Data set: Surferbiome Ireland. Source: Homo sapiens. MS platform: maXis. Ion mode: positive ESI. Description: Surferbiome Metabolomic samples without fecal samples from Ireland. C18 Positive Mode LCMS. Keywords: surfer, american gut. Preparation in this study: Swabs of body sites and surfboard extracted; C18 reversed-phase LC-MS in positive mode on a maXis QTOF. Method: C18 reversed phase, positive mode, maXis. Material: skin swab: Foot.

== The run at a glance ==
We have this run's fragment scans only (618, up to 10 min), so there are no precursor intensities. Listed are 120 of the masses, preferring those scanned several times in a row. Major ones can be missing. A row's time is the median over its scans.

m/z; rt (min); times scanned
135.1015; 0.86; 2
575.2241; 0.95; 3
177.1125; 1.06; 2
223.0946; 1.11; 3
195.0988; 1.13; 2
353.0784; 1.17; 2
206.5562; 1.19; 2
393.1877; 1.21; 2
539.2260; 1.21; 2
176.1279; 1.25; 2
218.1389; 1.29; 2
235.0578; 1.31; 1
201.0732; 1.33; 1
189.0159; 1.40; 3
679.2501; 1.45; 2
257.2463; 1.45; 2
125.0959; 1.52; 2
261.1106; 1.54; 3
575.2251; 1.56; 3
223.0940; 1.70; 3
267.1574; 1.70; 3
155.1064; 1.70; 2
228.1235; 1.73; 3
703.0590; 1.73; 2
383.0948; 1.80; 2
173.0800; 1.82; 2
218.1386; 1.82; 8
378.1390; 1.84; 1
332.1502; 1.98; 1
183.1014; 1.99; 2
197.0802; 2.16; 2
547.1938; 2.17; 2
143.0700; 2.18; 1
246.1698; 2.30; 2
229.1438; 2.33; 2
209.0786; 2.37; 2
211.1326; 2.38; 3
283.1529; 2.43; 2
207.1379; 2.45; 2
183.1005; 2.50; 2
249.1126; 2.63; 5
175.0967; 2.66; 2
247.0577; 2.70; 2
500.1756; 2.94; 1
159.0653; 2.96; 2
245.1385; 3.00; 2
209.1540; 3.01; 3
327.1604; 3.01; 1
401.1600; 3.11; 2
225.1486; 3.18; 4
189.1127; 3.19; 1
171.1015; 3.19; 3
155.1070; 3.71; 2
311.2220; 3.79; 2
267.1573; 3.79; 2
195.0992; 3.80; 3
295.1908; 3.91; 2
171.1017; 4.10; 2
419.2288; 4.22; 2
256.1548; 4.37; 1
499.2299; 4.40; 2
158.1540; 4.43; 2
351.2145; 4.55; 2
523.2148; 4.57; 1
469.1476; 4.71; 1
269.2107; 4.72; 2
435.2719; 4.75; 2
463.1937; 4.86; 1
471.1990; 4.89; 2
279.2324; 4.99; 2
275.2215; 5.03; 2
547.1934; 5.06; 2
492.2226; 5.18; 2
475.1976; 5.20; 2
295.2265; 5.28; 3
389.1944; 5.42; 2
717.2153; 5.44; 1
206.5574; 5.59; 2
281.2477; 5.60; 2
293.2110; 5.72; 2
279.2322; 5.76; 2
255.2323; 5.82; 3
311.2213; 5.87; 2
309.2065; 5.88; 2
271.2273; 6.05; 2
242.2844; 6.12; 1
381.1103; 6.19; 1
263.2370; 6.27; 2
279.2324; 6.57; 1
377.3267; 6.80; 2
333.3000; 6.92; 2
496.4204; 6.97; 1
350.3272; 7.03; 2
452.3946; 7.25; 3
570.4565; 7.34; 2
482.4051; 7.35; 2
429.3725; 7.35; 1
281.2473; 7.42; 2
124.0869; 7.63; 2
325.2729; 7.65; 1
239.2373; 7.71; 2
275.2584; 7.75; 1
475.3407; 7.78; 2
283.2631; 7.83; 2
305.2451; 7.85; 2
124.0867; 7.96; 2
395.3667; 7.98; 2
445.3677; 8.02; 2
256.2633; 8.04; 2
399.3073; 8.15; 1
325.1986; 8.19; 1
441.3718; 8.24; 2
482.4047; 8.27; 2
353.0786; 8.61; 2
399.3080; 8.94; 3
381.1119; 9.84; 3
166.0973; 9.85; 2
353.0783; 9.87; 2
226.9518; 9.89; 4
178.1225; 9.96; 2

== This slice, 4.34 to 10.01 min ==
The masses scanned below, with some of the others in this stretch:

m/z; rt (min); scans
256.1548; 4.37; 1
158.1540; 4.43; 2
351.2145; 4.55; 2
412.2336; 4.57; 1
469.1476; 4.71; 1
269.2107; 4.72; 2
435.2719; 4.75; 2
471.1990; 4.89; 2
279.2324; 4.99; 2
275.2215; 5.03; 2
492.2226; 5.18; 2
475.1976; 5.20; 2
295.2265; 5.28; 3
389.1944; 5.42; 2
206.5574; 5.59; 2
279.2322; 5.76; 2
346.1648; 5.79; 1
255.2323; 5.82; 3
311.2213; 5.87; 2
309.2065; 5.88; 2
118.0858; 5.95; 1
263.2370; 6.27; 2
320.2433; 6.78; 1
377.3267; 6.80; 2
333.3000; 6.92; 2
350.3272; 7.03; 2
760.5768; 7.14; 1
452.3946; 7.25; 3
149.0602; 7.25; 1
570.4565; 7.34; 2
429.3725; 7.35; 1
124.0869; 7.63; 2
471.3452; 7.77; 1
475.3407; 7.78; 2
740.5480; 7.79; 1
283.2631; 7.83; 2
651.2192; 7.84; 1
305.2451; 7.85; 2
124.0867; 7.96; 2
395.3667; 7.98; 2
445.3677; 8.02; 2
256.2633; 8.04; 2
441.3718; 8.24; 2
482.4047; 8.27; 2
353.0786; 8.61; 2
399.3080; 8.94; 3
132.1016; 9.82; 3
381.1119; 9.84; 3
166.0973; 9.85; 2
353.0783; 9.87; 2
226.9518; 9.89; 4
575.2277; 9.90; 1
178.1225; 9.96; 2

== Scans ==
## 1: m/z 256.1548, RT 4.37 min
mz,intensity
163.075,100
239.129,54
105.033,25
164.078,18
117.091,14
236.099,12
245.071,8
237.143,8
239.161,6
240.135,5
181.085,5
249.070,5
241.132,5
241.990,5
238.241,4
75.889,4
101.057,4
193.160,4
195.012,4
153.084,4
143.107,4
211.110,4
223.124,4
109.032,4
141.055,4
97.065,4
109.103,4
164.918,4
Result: Ion C13H22NO4+, likely [M+NH4]+ of C13H18O4; structure open.
Assigned peaks: m/z 105.033 C7H5O+ | m/z 117.091 C6H13O2+ | m/z 143.107 C8H15O2+ | m/z 163.075 C10H11O2+ | m/z 181.085 C10H13O3+ (loss of C3H9NO) | m/z 239.129 C13H19O4+ (loss of NH3)

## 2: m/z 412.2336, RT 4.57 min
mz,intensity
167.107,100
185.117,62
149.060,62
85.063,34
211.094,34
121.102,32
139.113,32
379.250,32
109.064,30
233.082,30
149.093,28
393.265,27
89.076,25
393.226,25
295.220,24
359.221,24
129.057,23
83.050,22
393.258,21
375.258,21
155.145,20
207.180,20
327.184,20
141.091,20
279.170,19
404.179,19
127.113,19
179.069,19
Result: Ion formula probably C21H34NO7+.

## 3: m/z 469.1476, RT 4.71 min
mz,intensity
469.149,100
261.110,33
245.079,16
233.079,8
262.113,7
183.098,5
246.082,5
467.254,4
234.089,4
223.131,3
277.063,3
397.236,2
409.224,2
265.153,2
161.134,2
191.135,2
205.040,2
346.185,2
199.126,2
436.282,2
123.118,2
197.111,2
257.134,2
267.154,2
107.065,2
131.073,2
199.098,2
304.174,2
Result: Ion formula probably C23H26NaO9+. This ion alone may not settle the call.
Assigned peaks: m/z 199.098 C10H15O4+ | m/z 223.131 C11H20NaO3+ | m/z 233.079 C11H14NaO4+ | m/z 234.089 C13H14O4+• | m/z 245.079 C12H14NaO4+ | m/z 257.134 C20H17+ | m/z 261.110 C13H18NaO4+ | m/z 469.149 C23H26NaO9+ precursor

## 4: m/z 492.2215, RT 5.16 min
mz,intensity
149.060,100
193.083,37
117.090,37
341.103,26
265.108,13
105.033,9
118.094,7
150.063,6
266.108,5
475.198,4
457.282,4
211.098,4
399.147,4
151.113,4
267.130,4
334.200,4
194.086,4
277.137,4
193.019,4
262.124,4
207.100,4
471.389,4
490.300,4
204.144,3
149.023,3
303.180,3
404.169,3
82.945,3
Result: Ion C25H34NO9+, likely [M+NH4]+ of C25H30O9; structure open. A better scan would help confirm this.
Assigned peaks: m/z 105.033 C7H5O+ | m/z 149.060 C9H9O2+ | m/z 265.108 C14H17O5+ | m/z 475.198 C25H31O9+ (loss of NH3)

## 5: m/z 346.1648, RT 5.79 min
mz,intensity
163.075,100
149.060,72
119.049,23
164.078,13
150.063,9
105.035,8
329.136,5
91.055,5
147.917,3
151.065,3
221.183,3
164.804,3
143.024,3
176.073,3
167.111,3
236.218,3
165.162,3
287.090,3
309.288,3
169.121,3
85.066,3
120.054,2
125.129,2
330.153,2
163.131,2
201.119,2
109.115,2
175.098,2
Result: Ion C19H24NO5+, likely [M+NH4]+ of C19H20O5; structure open. Likely class: Benzene and substituted derivatives.
Assigned peaks: m/z 91.055 C7H7+ | m/z 119.049 C8H7O+ | m/z 149.060 C9H9O2+ | m/z 163.075 C10H11O2+
Chance of each structure for C19H20O5 [M+NH4]+: 2-(2-benzoyloxyethoxy)ethyl 4-methylbenzoate, Cc1ccc(C(=O)OCCOCCOC(=O)c2ccccc2)cc1 39% | Cc1cccc(C(=O)OCCOCCOC(=O)c2ccccc2)c1 (in silico) 4% | not listed 57%

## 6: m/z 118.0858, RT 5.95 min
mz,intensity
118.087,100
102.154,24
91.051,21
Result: Ion formula probably C5H12NO2+. A better scan would help confirm this.

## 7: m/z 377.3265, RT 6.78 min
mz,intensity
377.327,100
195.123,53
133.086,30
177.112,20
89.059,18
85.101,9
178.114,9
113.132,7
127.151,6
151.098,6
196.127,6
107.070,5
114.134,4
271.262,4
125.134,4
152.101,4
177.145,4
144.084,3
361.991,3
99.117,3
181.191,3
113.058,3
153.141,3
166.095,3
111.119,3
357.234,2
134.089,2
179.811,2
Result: Ion C21H45O5+, likely [M+H]+ of C21H44O5; structure open.
Assigned peaks: m/z 85.101 C6H13+ | m/z 99.117 C7H15+ | m/z 107.070 C4H11O3+ | m/z 113.132 C8H17+ | m/z 195.123 C8H19O5+ | m/z 271.262 C17H35O2+ | m/z 377.327 C21H45O5+ precursor
Chance of each structure for C21H44O5 [M+H]+: 2-[2-[2-(2-tridecoxyethoxy)ethoxy]ethoxy]ethanol, CCCCCCCCCCCCCOCCOCCOCCOCCO 43% | 2-[2-[2-[2-(11-methyldodecoxy)ethoxy]ethoxy]ethoxy]ethanol, CC(C)CCCCCCCCCCOCCOCCOCCOCCO 5% | not listed 52%

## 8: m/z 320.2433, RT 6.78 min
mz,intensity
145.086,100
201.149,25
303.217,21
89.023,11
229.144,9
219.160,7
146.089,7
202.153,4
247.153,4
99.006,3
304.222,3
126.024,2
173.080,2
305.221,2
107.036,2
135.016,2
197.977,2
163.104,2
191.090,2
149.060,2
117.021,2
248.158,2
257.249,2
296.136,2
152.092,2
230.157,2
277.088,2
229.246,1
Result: Ion C16H34NO5+, likely [M+NH4]+ of C16H30O5; structure open.
Assigned peaks: m/z 89.023 C3H5O3+ | m/z 145.086 C7H13O3+ | m/z 201.149 C11H21O3+ | m/z 219.160 C11H23O4+ | m/z 303.217 C16H31O5+ (loss of NH3)

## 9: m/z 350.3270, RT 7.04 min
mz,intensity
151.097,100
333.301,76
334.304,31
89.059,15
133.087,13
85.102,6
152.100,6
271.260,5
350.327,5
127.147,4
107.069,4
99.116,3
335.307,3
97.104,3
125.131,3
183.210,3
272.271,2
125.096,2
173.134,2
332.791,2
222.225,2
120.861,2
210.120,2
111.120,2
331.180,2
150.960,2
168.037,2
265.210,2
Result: Ion C19H44NO4+, likely [M+NH4]+ of C19H40O4; structure open. Likely class: Organooxygen compounds.
Assigned peaks: m/z 85.102 C6H13+ | m/z 151.097 C6H15O4+ | m/z 333.301 C19H41O4+ (loss of NH3) | m/z 350.327 C19H44NO4+ precursor
Chance of each structure for C19H40O4 [M+NH4]+: 2-[2-(2-tridecoxyethoxy)ethoxy]ethanol, CCCCCCCCCCCCCOCCOCCOCCO 50% | not listed 50%

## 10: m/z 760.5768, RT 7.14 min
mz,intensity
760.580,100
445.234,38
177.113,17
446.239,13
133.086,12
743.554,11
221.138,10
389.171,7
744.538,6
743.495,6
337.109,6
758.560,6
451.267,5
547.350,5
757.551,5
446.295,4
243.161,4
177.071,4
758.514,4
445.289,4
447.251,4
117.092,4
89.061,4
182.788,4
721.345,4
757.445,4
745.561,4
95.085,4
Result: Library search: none. Formula: undetermined. Fragments with one fitting formula: 133.086 C6H13O3+, 117.092 C6H13O2+, 95.085 C7H11+.

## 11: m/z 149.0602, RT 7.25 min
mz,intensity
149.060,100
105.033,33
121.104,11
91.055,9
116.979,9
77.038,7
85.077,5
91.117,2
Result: The ion is C9H9O2+. May be an in-source fragment.
Assigned peaks: m/z 77.038 C6H5+ (loss of C3H4O2) | m/z 91.055 C7H7+ (loss of C2H2O2) | m/z 105.033 C7H5O+ (loss of C2H4O) | m/z 149.060 C9H9O2+ precursor

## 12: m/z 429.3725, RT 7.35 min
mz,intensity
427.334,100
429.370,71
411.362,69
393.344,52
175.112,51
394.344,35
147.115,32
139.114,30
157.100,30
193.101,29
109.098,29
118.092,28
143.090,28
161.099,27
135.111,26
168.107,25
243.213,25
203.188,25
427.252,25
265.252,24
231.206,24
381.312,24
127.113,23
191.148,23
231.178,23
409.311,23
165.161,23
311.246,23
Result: Ion formula probably C29H49O2+. Much of the strong signal is not assigned to this ion.

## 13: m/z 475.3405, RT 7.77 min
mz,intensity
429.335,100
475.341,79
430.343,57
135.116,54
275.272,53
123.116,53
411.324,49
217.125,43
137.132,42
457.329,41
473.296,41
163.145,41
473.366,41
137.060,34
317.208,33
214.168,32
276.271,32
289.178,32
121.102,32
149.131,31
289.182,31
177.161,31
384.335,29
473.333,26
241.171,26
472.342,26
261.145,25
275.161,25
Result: Ion formula probably C29H47O5+. A better scan would help confirm this.

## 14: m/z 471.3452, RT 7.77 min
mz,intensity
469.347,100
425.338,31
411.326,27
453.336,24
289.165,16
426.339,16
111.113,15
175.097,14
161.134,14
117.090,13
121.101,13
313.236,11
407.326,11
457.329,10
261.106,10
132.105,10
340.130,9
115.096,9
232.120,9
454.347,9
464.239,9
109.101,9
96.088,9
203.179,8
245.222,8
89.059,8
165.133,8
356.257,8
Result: Ion formula probably C30H47O4+. A better scan would help confirm this.

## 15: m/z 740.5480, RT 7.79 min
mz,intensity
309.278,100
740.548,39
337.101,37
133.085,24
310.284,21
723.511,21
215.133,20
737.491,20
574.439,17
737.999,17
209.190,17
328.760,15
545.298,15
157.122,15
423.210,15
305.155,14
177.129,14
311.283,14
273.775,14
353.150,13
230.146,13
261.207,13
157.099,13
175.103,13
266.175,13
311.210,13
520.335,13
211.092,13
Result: Ion formula probably C38H78NO12+. A better scan would help confirm this.

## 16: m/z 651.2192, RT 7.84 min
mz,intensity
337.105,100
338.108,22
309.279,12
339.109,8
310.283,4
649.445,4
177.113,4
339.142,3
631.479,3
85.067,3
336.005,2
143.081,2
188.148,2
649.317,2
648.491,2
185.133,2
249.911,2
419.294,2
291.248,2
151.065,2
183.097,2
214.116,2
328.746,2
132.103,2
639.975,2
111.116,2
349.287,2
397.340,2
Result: The ion is C36H36NaO10+.
Assigned peaks: m/z 337.105 C18H18NaO5+

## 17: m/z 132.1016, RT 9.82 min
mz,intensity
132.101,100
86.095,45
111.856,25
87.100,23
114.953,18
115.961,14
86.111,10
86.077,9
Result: The ion is C6H14NO2+.

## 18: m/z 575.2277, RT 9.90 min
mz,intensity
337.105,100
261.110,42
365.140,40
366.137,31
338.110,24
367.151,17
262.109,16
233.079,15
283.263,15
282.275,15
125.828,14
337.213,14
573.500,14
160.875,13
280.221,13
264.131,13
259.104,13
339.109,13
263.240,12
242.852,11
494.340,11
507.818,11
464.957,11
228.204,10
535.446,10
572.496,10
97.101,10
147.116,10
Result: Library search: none. Formula: undetermined. Fragments with one fitting formula: 147.116 C11H15+, 97.101 C7H13+.

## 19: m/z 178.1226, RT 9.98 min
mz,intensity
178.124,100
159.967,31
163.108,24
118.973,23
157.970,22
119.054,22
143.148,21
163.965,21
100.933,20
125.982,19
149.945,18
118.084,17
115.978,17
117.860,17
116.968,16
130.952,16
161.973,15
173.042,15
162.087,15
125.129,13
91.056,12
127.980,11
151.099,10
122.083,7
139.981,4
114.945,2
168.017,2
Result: Ion formula probably C11H16NO+. Much of the strong signal is not assigned to this ion.

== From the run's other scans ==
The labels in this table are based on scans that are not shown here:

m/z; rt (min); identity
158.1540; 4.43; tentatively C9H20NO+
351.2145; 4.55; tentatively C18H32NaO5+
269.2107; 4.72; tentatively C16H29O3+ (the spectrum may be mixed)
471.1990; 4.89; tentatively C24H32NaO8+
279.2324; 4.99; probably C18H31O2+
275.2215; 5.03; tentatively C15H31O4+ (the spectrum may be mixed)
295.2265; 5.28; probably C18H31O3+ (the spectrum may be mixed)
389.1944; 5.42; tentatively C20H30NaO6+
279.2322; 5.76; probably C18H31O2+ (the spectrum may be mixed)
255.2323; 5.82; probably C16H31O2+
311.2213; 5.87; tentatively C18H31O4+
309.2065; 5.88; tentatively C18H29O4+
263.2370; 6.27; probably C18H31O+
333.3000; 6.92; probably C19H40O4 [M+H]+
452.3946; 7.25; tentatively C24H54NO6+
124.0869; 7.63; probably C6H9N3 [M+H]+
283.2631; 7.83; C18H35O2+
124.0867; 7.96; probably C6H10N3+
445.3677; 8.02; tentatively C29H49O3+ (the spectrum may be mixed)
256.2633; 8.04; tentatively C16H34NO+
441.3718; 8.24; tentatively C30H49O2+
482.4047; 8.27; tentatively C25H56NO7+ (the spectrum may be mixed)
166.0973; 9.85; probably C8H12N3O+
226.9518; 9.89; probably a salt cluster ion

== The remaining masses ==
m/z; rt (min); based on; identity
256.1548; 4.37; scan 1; probably C13H18O4 [M+NH4]+
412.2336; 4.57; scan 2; tentatively C21H34NO7+
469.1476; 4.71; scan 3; tentatively C23H26NaO9+
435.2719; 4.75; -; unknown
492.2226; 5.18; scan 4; probably C25H30O9 [M+NH4]+
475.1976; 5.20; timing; probably [M+H]+ of the molecule that gives 492.2226 (C25H30O9)
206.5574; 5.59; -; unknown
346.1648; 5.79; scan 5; probably C19H20O5 [M+NH4]+
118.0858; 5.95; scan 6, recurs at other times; tentatively C5H12NO2+ (perhaps background, or a peak's tail)
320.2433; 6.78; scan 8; probably C16H30O5 [M+NH4]+
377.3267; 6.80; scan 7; probably C21H44O5 [M+H]+
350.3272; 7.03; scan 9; probably C19H40O4 [M+NH4]+
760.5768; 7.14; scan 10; unknown
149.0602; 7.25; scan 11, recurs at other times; C9H9O2+ (perhaps background, or a peak's tail)
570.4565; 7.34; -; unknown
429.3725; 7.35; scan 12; tentatively C29H49O2+ (the spectrum may be mixed)
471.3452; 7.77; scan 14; tentatively C30H47O4+
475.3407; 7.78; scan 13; tentatively C29H47O5+
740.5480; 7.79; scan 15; tentatively C38H78NO12+
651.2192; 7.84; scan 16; C36H36NaO10+
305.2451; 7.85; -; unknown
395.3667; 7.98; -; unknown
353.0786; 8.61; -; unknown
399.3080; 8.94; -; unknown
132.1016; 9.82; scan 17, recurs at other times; probably C6H14NO2+ (perhaps background, or a peak's tail)
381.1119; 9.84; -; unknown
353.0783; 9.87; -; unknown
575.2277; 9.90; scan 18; unknown
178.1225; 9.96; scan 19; tentatively C11H16NO+ (the spectrum may be mixed)

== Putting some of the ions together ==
- At 5.18 min, 2 masses probably come from one molecule, C25H30O9: 492.2226 [M+NH4]+ and 475.1976 [M+H]+.